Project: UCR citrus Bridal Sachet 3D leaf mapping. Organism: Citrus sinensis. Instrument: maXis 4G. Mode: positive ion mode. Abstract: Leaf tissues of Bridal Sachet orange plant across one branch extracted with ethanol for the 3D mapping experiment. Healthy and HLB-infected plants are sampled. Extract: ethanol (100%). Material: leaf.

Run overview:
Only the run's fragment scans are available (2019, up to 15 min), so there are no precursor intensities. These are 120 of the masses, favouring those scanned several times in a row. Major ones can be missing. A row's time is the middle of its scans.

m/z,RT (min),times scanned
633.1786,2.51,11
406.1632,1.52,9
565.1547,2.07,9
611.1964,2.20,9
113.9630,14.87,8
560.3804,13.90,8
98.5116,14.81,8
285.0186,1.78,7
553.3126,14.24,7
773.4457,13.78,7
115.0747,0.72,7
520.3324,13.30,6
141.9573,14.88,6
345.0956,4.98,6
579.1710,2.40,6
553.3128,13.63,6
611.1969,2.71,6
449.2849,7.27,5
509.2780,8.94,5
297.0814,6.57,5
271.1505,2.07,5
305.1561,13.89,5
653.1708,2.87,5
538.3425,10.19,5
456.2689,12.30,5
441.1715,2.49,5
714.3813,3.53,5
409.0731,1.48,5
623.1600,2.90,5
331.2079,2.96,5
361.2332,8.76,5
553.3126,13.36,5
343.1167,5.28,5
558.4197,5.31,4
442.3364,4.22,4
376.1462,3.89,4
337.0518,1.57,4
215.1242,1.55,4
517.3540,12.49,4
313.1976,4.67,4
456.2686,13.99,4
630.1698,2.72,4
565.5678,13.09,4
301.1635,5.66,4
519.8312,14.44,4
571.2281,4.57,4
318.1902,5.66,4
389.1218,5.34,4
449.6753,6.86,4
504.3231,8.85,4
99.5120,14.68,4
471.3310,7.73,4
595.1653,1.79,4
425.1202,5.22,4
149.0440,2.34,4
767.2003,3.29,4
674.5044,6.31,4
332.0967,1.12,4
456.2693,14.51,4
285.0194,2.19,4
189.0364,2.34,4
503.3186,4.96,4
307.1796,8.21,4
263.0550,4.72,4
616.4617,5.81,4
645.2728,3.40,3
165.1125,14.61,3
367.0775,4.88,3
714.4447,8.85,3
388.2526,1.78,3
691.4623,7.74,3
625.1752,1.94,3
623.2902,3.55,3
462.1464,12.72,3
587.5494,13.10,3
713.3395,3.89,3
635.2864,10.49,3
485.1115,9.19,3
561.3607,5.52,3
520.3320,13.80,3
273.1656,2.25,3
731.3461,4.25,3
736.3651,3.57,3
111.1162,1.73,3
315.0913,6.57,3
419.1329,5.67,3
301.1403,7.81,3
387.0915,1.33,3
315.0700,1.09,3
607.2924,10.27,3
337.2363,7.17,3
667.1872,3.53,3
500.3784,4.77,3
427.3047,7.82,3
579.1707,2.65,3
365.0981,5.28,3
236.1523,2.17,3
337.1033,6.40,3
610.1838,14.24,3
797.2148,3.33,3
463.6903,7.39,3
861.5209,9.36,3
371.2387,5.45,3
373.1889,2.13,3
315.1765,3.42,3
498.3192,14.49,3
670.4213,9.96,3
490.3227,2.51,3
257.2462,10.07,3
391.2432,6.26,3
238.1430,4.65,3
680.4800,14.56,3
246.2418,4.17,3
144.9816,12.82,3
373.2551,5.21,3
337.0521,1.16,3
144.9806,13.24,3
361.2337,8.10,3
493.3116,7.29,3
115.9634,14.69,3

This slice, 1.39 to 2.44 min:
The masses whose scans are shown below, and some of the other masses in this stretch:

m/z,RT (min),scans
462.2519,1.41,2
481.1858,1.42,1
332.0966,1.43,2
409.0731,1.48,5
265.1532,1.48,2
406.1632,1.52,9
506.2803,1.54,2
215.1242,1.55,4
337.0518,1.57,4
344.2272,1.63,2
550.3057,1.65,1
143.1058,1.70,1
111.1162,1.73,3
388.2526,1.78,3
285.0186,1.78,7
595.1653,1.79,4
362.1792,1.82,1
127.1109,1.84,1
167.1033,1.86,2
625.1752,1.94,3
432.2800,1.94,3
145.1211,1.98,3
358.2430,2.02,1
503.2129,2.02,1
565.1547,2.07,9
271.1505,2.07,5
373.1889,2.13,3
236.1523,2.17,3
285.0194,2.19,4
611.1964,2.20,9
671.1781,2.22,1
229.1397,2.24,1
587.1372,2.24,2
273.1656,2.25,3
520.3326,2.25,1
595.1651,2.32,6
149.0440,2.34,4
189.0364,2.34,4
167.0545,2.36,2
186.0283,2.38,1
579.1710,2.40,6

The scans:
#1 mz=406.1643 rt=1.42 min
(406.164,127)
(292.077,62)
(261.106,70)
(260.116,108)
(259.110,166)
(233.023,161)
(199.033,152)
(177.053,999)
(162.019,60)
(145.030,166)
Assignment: The ion is C24H24NO5+. Confidence 0.93.
Fragment ions:
  177.053 = C10H9O3+
  259.110 = C19H15O+
  406.164 = precursor

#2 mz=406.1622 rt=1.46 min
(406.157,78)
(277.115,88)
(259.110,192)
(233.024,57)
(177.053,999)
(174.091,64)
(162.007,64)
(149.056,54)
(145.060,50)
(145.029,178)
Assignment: The ion is C24H24NO5+. This scan alone may not settle the call. Confidence 0.91.
Fragment ions:
  145.029 = C9H5O2+
  174.091 = C11H12NO+
  177.053 = C10H9O3+
  259.110 = C19H15O+

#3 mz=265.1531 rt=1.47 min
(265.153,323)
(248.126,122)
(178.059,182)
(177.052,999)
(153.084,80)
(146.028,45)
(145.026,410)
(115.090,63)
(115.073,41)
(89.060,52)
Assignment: Likely Feruloylputrescine, COc1cc(C=CC(=O)NCCCCN)ccc1O (C14H20N2O3, [M+H]+). Confidence 0.74. Likely class: Cinnamic acids and derivatives. This scan alone may not settle the call.
Candidates for C14H20N2O3 [M+H]+, with the chance of each:
  Feruloylputrescine, COc1cc(C=CC(=O)NCCCCN)ccc1O (0.74)
  none of these (0.26)
Fragment ions:
  177.052 = C10H9O3+ feruloyl acylium
  248.126 = C14H18NO3+ loss of NH3
  265.153 = precursor

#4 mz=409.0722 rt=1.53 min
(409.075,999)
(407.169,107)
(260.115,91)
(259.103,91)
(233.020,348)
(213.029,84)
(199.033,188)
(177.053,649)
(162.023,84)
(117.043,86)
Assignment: Likely O-Feruloylgalactaric acid, COc1cc(C=CC(=O)OC(C(=O)O)C(O)C(O)C(O)C(=O)O)ccc1O (C16H18O11, [M+Na]+). This scan alone may not settle the call. Confidence 0.80.
Candidates for C16H18O11 [M+Na]+, with the chance of each:
  O-Feruloylgalactaric acid, COc1cc(C=CC(=O)OC(C(=O)O)C(O)C(O)C(O)C(=O)O)ccc1O (0.80)
  none of these (0.20)

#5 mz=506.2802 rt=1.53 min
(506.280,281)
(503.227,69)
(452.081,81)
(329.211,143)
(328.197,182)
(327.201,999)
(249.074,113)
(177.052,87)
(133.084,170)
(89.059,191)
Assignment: Likely formula C20H40O13 ([M+NH4]+, ion C20H44NO13+). This scan alone may not settle the call. Confidence 0.87.
Candidates for C20H40O13 [M+NH4]+, with the chance of each:
  OCCOCCOCCOCCOCCOCCOCCOC1OC(CO)C(O)C(O)C1O (in silico) (0.16)
  none of these (0.84)
Fragment ions:
  89.059 = C4H9O2+
  133.084 = C6H13O3+
  249.074 = C13H13O5+
  327.201 = C14H31O8+
  328.197 = C13H30NO8+
  506.280 = precursor

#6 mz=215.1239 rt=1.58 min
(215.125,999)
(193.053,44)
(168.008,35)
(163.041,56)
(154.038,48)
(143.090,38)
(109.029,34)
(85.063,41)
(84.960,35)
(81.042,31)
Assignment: Best ion formula, uncertain: C9H20NaO4+. Another ion of the same compound would help confirm this.

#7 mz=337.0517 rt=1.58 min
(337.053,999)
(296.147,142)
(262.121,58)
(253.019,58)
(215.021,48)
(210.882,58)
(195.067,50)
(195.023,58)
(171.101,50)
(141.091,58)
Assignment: The ion is C13H14NaO9+. Another ion of the same compound would help confirm this.

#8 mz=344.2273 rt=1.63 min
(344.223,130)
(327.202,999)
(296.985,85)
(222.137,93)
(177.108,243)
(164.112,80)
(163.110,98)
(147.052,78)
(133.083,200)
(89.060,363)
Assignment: Likely heptaethylene glycol, OCCOCCOCCOCCOCCOCCOCCO (C14H30O8, [M+NH4]+). Confidence 0.89. Likely class: Organooxygen compounds. This scan alone may not settle the call.
Candidates for C14H30O8 [M+NH4]+, with the chance of each:
  heptaethylene glycol, OCCOCCOCCOCCOCCOCCOCCO (0.89)
  none of these (0.11)
Fragment ions:
  89.060 = C4H9O2+ (*CCOCCO)
  163.110 = C11H15O+
  327.202 = C14H31O8+ loss of NH3
  344.223 = precursor

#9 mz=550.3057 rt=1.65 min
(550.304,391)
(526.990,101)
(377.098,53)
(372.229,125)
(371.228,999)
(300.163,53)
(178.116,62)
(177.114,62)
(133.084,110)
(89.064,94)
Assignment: Likely formula C22H44O14 ([M+NH4]+, ion C22H48NO14+). Confidence 0.88. Likely class: Organooxygen compounds. This scan alone may not settle the call.
Candidates for C22H44O14 [M+NH4]+, with the chance of each:
  OCCOCCOCCOCCOCCOCCOCCOCCOC1OC(CO)C(O)C(O)C1O (in silico) (0.16)
  none of these (0.84)
Fragment ions:
  133.084 = C6H13O3+
  300.163 = C11H26NO8+
  371.228 = C16H35O9+
  550.304 = precursor

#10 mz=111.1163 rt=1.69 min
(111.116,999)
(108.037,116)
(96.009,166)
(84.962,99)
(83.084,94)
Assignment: Best ion formula, uncertain: C8H15+. This scan alone may not settle the call.

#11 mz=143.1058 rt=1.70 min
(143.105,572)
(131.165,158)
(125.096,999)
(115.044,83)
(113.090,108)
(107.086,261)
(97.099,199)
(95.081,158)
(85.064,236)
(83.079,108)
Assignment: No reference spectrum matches. Formula candidates: C8H15O2+, score 0.91. The first would be C8H14O2 as [M+H]+. Under C8H15O2+: fragments: 125.096 C8H13O+, 107.086 C8H11+, 97.099 C7H13+, 85.064 C5H9O+. Neutral losses: H2O to 125.096, CH2O2 to 97.099.

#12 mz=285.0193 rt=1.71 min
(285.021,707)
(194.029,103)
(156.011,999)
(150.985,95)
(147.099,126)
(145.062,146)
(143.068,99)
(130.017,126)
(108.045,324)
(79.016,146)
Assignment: [M+H]+ of C10H9ClN4O2S: Sulfaclozine, Nc1ccc(S(=O)(=O)Nc2cncc(Cl)n2)cc1, or an isomer much like it. Confidence 0.93. Likely class: Benzene and substituted derivatives.
Candidates for C10H9ClN4O2S [M+H]+, with the chance of each:
  Sulfaclozine, Nc1ccc(S(=O)(=O)Nc2cncc(Cl)n2)cc1 (0.43)
  Sulfachloropyridazine, Nc1ccc(S(=O)(=O)Nc2ccc(Cl)nn2)cc1 (0.32)
  none of these (0.25)
Fragment ions:
  130.017 = C4H5ClN3+
  156.011 = C6H6NO2S+
  285.021 = precursor

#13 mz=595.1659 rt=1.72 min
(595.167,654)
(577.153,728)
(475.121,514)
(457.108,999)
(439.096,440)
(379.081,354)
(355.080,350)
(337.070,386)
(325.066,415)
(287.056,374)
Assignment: The ion is C27H31O15+. Confidence 0.99.
Fragment ions:
  287.056 = C15H11O6+
  337.070 = C19H13O6+
  355.080 = C19H15O7+
  457.108 = C23H21O10+
  475.121 = C23H23O11+
  577.153 = C27H29O14+ loss of H2O
  595.167 = precursor

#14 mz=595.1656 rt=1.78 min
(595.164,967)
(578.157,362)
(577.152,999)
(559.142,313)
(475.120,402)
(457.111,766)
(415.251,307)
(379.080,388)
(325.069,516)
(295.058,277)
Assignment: [M+H]+ of Vicenin 2 (C27H30O15); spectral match. O=c1cc(-c2ccc(O)cc2)oc2c(C3OC(CO)C(O)C(O)C3O)c(O)c(C3OC(CO)C(O)C(O)C3O)c(O)c12. (Phenylpropanoids and polyketides > Flavonoids).
Fragment ions:
  295.058 = C17H11O5+
  325.069 = C18H13O6+
  457.111 = C23H21O10+
  475.120 = C23H23O11+
  559.142 = C27H27O13+ loss of 2 H2O
  577.152 = C27H29O14+ loss of H2O
  595.164 = precursor

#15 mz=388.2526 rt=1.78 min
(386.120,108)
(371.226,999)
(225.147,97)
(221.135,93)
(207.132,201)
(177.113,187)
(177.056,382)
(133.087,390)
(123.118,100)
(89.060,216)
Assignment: Best ion formula, uncertain: C16H38NO9+. Another ion of the same compound would help confirm this. Confidence 0.83.
Fragment ions:
  89.060 = C4H9O2+
  123.118 = C9H15+
  133.087 = C6H13O3+
  177.113 = C8H17O4+
  225.147 = C13H21O3+
  371.226 = C16H35O9+ loss of NH3

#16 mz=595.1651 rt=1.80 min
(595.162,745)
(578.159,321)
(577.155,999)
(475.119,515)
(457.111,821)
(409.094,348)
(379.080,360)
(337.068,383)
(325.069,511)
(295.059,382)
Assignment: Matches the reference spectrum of Vicenin 2. Formula C27H30O15, ion [M+H]+, structure C1(CO)OC(c2c(O)c(C3OC(CO)C(O)C(O)C3O)c3oc(-c4ccc(O)cc4)cc(=O)c3c2O)C(O)C(O)C1O.
Fragment ions:
  295.059 = C17H11O5+
  325.069 = C18H13O6+
  337.068 = C19H13O6+
  409.094 = C15H21O13+
  457.111 = C23H21O10+
  475.119 = C23H23O11+
  577.155 = C27H29O14+ loss of H2O
  595.162 = precursor

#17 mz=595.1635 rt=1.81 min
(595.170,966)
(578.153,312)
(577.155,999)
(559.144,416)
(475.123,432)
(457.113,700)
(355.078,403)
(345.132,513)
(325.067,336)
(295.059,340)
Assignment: Formula C27H30O15, ion [M+H]+. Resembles Vicenin 2 (O=c1cc(-c2ccc(O)cc2)oc2c(C3OC(CO)C(O)C(O)C3O)c(O)c(C3OC(CO)C(O)C(O)C3O)c(O)c12) but not peak for peak; possibly an isomer.
Fragment ions:
  295.059 = C17H11O5+
  325.067 = C18H13O6+
  355.078 = C19H15O7+
  475.123 = C23H23O11+
  559.144 = C27H27O13+ loss of 2 H2O
  577.155 = C27H29O14+ loss of H2O
  595.170 = precursor

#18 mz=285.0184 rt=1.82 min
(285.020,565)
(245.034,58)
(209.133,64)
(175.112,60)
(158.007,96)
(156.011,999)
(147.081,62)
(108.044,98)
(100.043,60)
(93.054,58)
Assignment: Tentatively Sulfaclozine, Nc1ccc(S(=O)(=O)Nc2cncc(Cl)n2)cc1 or a related isomer (C10H9ClN4O2S, [M+H]+). Confidence 0.65.
Fragment ions:
  108.044 = C6H6NO+
  156.011 = C6H6NO2S+
  285.020 = precursor

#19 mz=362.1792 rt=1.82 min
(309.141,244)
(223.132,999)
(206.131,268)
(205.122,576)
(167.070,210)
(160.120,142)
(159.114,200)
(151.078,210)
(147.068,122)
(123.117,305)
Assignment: The ion is C16H28NO8+. This scan alone may not settle the call. Confidence 0.91.
Fragment ions:
  123.117 = C9H15+
  167.070 = C9H11O3+
  205.122 = C13H17O2+
  223.132 = C13H19O3+

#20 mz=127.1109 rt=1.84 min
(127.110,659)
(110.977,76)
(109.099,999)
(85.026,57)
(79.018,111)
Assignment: The ion is C8H15O+. This scan alone may not settle the call.

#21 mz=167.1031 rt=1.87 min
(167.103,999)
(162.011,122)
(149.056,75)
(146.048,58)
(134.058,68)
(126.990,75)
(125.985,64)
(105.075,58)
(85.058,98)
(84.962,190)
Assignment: Best ion formula, uncertain: C6H11N6+. This scan alone may not settle the call.

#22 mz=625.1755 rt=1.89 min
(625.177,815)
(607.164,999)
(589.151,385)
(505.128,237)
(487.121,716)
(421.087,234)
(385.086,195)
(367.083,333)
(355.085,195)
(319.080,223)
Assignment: The ion is C28H33O16+. Confidence 0.99.
Fragment ions:
  319.080 = C16H15O7+
  355.085 = C12H19O12+
  487.121 = C24H23O11+
  505.128 = C24H25O12+
  589.151 = C28H29O14+ loss of 2 H2O
  607.164 = C28H31O15+ loss of H2O
  625.177 = precursor

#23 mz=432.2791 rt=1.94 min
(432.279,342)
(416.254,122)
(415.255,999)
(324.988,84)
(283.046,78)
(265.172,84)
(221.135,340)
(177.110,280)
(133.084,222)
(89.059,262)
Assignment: Likely Nonaethylene glycol, OCCOCCOCCOCCOCCOCCOCCOCCOCCO (C18H38O10, [M+NH4]+). This scan alone may not settle the call. Confidence 0.81.
Candidates for C18H38O10 [M+NH4]+, with the chance of each:
  Nonaethylene glycol, OCCOCCOCCOCCOCCOCCOCCOCCOCCO (0.81)
  none of these (0.19)
Fragment ions:
  89.059 = C4H9O2+ (*CCOCCO)
  177.110 = C8H17O4+ (*CCOCCOCCOCCO)
  415.255 = C18H39O10+ loss of NH3
  432.279 = precursor

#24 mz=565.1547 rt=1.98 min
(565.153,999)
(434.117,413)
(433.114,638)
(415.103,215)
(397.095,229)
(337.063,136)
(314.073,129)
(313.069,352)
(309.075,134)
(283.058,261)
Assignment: Likely formula C26H28O14 ([M+H]+, ion C26H29O14+). Confidence 0.99.
Fragment ions:
  283.058 = C16H11O5+
  309.075 = C18H13O5+
  313.069 = C17H13O6+
  397.095 = C14H21O13+
  433.114 = C21H21O10+
  565.153 = precursor

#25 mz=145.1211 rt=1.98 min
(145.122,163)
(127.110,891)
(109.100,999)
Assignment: Likely formula C8H16O2 ([M+H]+, ion C8H17O2+). Confidence 0.86.
Candidates for C8H16O2 [M+H]+, with the chance of each:
  Tetrahydro-2,5-dimethyl-2H-pyranmethanol, CC1CCC(C)(CO)OC1 (0.13)
  none of these (0.87)
Fragment ions:
  109.100 = C8H13+ loss of 2 H2O
  127.110 = C8H15O+ loss of H2O
  145.122 = precursor

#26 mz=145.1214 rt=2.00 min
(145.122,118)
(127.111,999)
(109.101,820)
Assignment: Likely formula C8H16O2 ([M+H]+, ion C8H17O2+). Confidence 0.98.
Fragment ions:
  109.101 = C8H13+ loss of 2 H2O
  127.111 = C8H15O+ loss of H2O
  145.122 = precursor

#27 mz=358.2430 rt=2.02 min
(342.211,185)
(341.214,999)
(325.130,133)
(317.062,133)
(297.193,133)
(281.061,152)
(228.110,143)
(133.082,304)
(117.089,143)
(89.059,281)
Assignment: The ion is C15H36NO8+. This scan alone may not settle the call.

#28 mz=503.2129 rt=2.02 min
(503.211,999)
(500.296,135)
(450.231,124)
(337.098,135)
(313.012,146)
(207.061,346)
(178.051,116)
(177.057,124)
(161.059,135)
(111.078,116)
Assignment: Best ion formula, uncertain: C21H36NaO12+. Another ion of the same compound would help confirm this.

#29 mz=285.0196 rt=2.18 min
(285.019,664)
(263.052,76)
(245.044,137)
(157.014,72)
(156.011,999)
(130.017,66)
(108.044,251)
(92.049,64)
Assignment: [M+H]+ of C10H9ClN4O2S. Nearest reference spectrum Sulfachloropyridazine, c1(Cl)ccc(NS(=O)(=O)c2ccc(N)cc2)nn1; the fit is partial, so an isomer is as likely. Ambiguous: Sulfaclozine (Nc1ccc(S(=O)(=O)Nc2cncc(Cl)n2)cc1) fits too. Belongs to Benzenoids / Benzene and substituted derivatives.
Fragment ions:
  92.049 = C6H6N+
  108.044 = C6H6NO+
  130.017 = C4H5ClN3+
  156.011 = C6H6NO2S+
  285.019 = precursor

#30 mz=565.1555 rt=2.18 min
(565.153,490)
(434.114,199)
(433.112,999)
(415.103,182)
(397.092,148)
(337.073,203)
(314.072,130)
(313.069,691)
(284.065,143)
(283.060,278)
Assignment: The ion is C26H29O14+. Confidence 1.00. Likely class: Flavonoids.
Fragment ions:
  283.060 = C16H11O5+
  313.069 = C17H13O6+
  397.092 = C21H17O8+
  415.103 = C21H19O9+
  433.112 = C21H21O10+
  565.153 = precursor

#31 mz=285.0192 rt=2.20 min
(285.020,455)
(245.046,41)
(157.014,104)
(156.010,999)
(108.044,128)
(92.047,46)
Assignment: Best structure, with high confidence: Sulfachloropyridazine, Nc1ccc(S(=O)(=O)Nc2ccc(Cl)nn2)cc1 (C10H9ClN4O2S, [M+H]+). Confidence 0.90. Likely class: Benzene and substituted derivatives.
Candidates for C10H9ClN4O2S [M+H]+, with the chance of each:
  Sulfachloropyridazine, Nc1ccc(S(=O)(=O)Nc2ccc(Cl)nn2)cc1 (0.90)
  Sulfaclozine, Nc1ccc(S(=O)(=O)Nc2cncc(Cl)n2)cc1 (0.04)
  none of these (0.06)
Fragment ions:
  108.044 = C6H6NO+
  156.010 = C6H6NO2S+ (*S(=O)(=O)c1ccc(N)cc1)
  285.020 = precursor

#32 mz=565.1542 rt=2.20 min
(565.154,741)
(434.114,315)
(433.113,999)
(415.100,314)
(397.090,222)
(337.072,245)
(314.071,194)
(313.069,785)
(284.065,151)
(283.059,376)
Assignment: The ion is C26H29O14+. Confidence 1.00. Likely class: Flavonoids.
Fragment ions:
  283.059 = C16H11O5+
  313.069 = C17H13O6+
  337.072 = C19H13O6+
  397.090 = C21H17O8+
  415.100 = C21H19O9+
  433.113 = C21H21O10+
  565.154 = precursor

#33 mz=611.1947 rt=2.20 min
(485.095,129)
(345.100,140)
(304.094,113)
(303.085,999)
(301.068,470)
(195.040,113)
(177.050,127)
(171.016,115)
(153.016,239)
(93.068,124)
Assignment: Likely formula C28H34O15 ([M+H]+, ion C28H35O15+). Confidence 0.90.
Candidates for C28H34O15 [M+H]+, with the chance of each:
  Neohesperidin, COc1ccc(C2CC(=O)c3c(O)cc(OC4OC(CO)C(O)C(O)C4OC4OC(C)C(O)C(O)C4O)cc3O2)cc1O (0.07)
  Hesperidin, COc1ccc(C2CC(=O)c3c(O)cc(OC4OC(COC5OC(C)C(O)C(O)C5O)C(O)C(O)C4O)cc3O2)cc1O (0.05)
  COc1ccc(C=CC(=O)c2c(O)cc(OC3OC(CO)C(O)C(O)C3OC3OC(C)C(O)C(O)C3O)cc2O)cc1O (0.04)
  COc1cc(O)cc(C2CC(=O)c3c(O)cc(OC4OC(CO)C(O)C(O)C4OC4OC(C)C(O)C(O)C4O)cc3O2)c1 (0.04)
  Clematin, COc1cc(C2CC(=O)c3c(O)cc(OC4OC(COC5OC(C)C(O)C(O)C5O)C(O)C(O)C4O)cc3O2)ccc1O (0.04)
  none of these (0.76)
Fragment ions:
  93.068 = C7H9+
  153.016 = C7H5O4+
  301.068 = C16H13O6+
  303.085 = C16H15O6+
  345.100 = C11H21O12+
  485.095 = C20H21O14+

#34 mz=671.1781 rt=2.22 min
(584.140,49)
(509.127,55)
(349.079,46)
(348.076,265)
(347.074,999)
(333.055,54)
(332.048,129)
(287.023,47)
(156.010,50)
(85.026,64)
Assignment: Likely formula C29H34O18 ([M+H]+, ion C29H35O18+). Confidence 0.93. Likely class: Flavonoids.
Candidates for C29H34O18 [M+H]+, with the chance of each:
  COc1cc(-c2oc3cc(O)c(OC)c(O)c3c(=O)c2OC2OC(COC3OC(CO)C(O)C(O)C3O)C(O)C(O)C2O)ccc1O (0.08)
  Limocitrin 3-O-sophoroside, COc1cc(-c2oc3c(OC)c(O)cc(O)c3c(=O)c2OC2OC(CO)C(O)C(O)C2OC2OC(CO)C(O)C(O)C2O)ccc1O (0.03)
  COc1cc(-c2oc3c(OC)c(O)cc(O)c3c(=O)c2OC2OC(COC3OC(CO)C(O)C(O)C3O)C(O)C(O)C2O)ccc1O (in silico) (0.03)
  none of these (0.86)
Fragment ions:
  287.023 = C7H11O12+
  347.074 = C17H15O8+
  509.127 = C23H25O13+

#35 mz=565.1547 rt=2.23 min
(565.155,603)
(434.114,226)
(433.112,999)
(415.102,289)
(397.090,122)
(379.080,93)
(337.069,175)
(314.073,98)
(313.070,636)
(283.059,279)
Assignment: The ion is C26H29O14+. Confidence 1.00. Likely class: Flavonoids.
Fragment ions:
  283.059 = C16H11O5+
  313.070 = C17H13O6+
  337.069 = C19H13O6+
  397.090 = C21H17O8+
  415.102 = C21H19O9+
  433.112 = C21H21O10+
  565.155 = precursor

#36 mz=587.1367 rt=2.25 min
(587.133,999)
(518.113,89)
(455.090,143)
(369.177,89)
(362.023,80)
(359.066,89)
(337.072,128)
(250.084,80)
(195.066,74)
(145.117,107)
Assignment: Best ion formula, uncertain: C26H28NaO14+. Confidence 0.60.
Fragment ions:
  195.066 = C10H11O4+
  455.090 = C21H20NaO10+
  587.133 = precursor

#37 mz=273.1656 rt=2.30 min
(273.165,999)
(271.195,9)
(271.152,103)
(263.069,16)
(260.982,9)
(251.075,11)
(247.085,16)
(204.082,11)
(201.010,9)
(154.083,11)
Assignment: Best ion formula, uncertain: C12H26NaO5+. Another ion of the same compound would help confirm this.

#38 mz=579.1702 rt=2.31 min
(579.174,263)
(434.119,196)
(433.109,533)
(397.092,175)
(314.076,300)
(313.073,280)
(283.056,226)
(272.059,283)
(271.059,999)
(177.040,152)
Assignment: Likely formula C27H30O14 ([M+H]+, ion C27H31O14+). Confidence 0.94.
Fragment ions:
  177.040 = C6H9O6+
  271.059 = C15H11O5+
  283.056 = C16H11O5+
  313.073 = C10H17O11+
  397.092 = C21H17O8+
  433.109 = C21H21O10+
  579.174 = precursor

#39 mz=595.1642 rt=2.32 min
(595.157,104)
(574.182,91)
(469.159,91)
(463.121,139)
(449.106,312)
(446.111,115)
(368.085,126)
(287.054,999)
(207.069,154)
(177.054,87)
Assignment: The ion is C27H31O15+. Confidence 0.98. Likely class: Flavonoids.
Fragment ions:
  177.054 = C10H9O3+
  287.054 = C15H11O6+
  449.106 = C21H21O11+
  463.121 = C22H23O11+
  595.157 = precursor

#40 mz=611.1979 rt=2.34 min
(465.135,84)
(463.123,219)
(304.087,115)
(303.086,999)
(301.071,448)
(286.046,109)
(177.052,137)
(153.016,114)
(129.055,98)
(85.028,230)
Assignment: Formula C28H34O15, ion [M+H]+. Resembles Hesperidin (COc1ccc(C2CC(=O)c3c(O)cc(OC4OC(COC5OC(C)C(O)C(O)C5O)C(O)C(O)C4O)cc3O2)cc1O) but not peak for peak; possibly an isomer. The spectrum does not separate it from Neohesperidin (COc1ccc(C2CC(=O)c3c(O)cc(OC4OC(CO)C(O)C(O)C4OC4OC(C)C(O)C(O)C4O)cc3O2)cc1O).
Fragment ions:
  85.028 = C4H5O2+
  129.055 = C6H9O3+
  153.016 = C7H5O4+
  301.071 = C16H13O6+
  303.086 = C16H15O6+

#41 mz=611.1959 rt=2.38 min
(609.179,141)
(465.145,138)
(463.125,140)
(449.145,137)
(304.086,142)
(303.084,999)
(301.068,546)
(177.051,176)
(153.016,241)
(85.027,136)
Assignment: C28H34O15, [M+H]+: Hesperidin or an isomer (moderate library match). COc1ccc(C2CC(=O)c3c(O)cc(OC4OC(COC5OC(C)C(O)C(O)C5O)C(O)C(O)C4O)cc3O2)cc1O The isomer Neohesperidin (COc1ccc(C2CC(=O)c3c(O)cc(OC4OC(CO)C(O)C(O)C4OC4OC(C)C(O)C(O)C4O)cc3O2)cc1O) fits about as well. (Phenylpropanoids and polyketides > Flavonoids).
Fragment ions:
  85.027 = C4H5O2+
  153.016 = C7H5O4+
  301.068 = C16H13O6+
  303.084 = C16H15O6+
  449.145 = C22H25O10+

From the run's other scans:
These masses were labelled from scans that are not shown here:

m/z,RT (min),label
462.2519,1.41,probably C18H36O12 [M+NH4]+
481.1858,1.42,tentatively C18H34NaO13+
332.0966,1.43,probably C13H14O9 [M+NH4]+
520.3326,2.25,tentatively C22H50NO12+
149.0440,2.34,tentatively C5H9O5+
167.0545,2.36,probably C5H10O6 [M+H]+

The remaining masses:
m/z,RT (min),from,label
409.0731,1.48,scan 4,"likely O-Feruloylgalactaric acid, C16H18O11 [M+Na]+"
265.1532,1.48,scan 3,"likely Feruloylputrescine, C14H20N2O3 [M+H]+"
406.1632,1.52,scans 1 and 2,C24H24NO5+
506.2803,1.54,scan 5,probably C20H40O13 [M+NH4]+
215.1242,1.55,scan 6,tentatively C9H20NaO4+
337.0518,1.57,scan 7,probably C13H14NaO9+
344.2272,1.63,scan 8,"likely heptaethylene glycol, C14H30O8 [M+NH4]+, usually a lab contaminant"
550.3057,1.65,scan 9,probably C22H44O14 [M+NH4]+
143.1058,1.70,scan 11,unlabelled
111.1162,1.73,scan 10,tentatively C8H15+
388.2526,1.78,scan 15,tentatively C16H38NO9+
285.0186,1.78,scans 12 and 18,"Sulfaclozine or an isomer, C10H9ClN4O2S [M+H]+, often an added standard"
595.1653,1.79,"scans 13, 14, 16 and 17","putatively Vicenin 2, C27H30O15 [M+H]+"
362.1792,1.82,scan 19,probably C16H28NO8+
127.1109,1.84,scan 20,probably C8H15O+
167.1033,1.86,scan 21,tentatively C6H11N6+
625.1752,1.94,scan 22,C28H33O16+
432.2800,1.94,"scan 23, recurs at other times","likely Nonaethylene glycol, C18H38O10 [M+NH4]+, usually a lab contaminant (perhaps background, or a peak's tail)"
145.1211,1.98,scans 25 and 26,probably C8H16O2 [M+H]+
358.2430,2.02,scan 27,probably C15H36NO8+
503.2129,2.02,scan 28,tentatively C21H36NaO12+
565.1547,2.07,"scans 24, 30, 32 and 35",probably C26H28O14 [M+H]+
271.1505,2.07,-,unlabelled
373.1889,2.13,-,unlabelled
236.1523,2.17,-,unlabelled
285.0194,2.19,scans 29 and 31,"Sulfachloropyridazine, C10H9ClN4O2S [M+H]+, often an added standard"
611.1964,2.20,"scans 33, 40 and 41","tentatively Hesperidin or an isomer, C28H34O15 [M+H]+"
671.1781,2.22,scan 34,probably C29H34O18 [M+H]+
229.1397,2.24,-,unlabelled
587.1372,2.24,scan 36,tentatively C26H28NaO14+
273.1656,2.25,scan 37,tentatively C12H26NaO5+
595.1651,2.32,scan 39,C27H31O15+
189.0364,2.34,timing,probably [M+Na]+ of the molecule that gives 167.0545 (C5H10O6)
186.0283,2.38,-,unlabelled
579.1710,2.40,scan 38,probably C27H30O14 [M+H]+

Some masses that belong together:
- At 2.36 min, 2 masses probably come from one molecule, C5H10O6: 167.0545 [M+H]+ and 189.0364 [M+Na]+.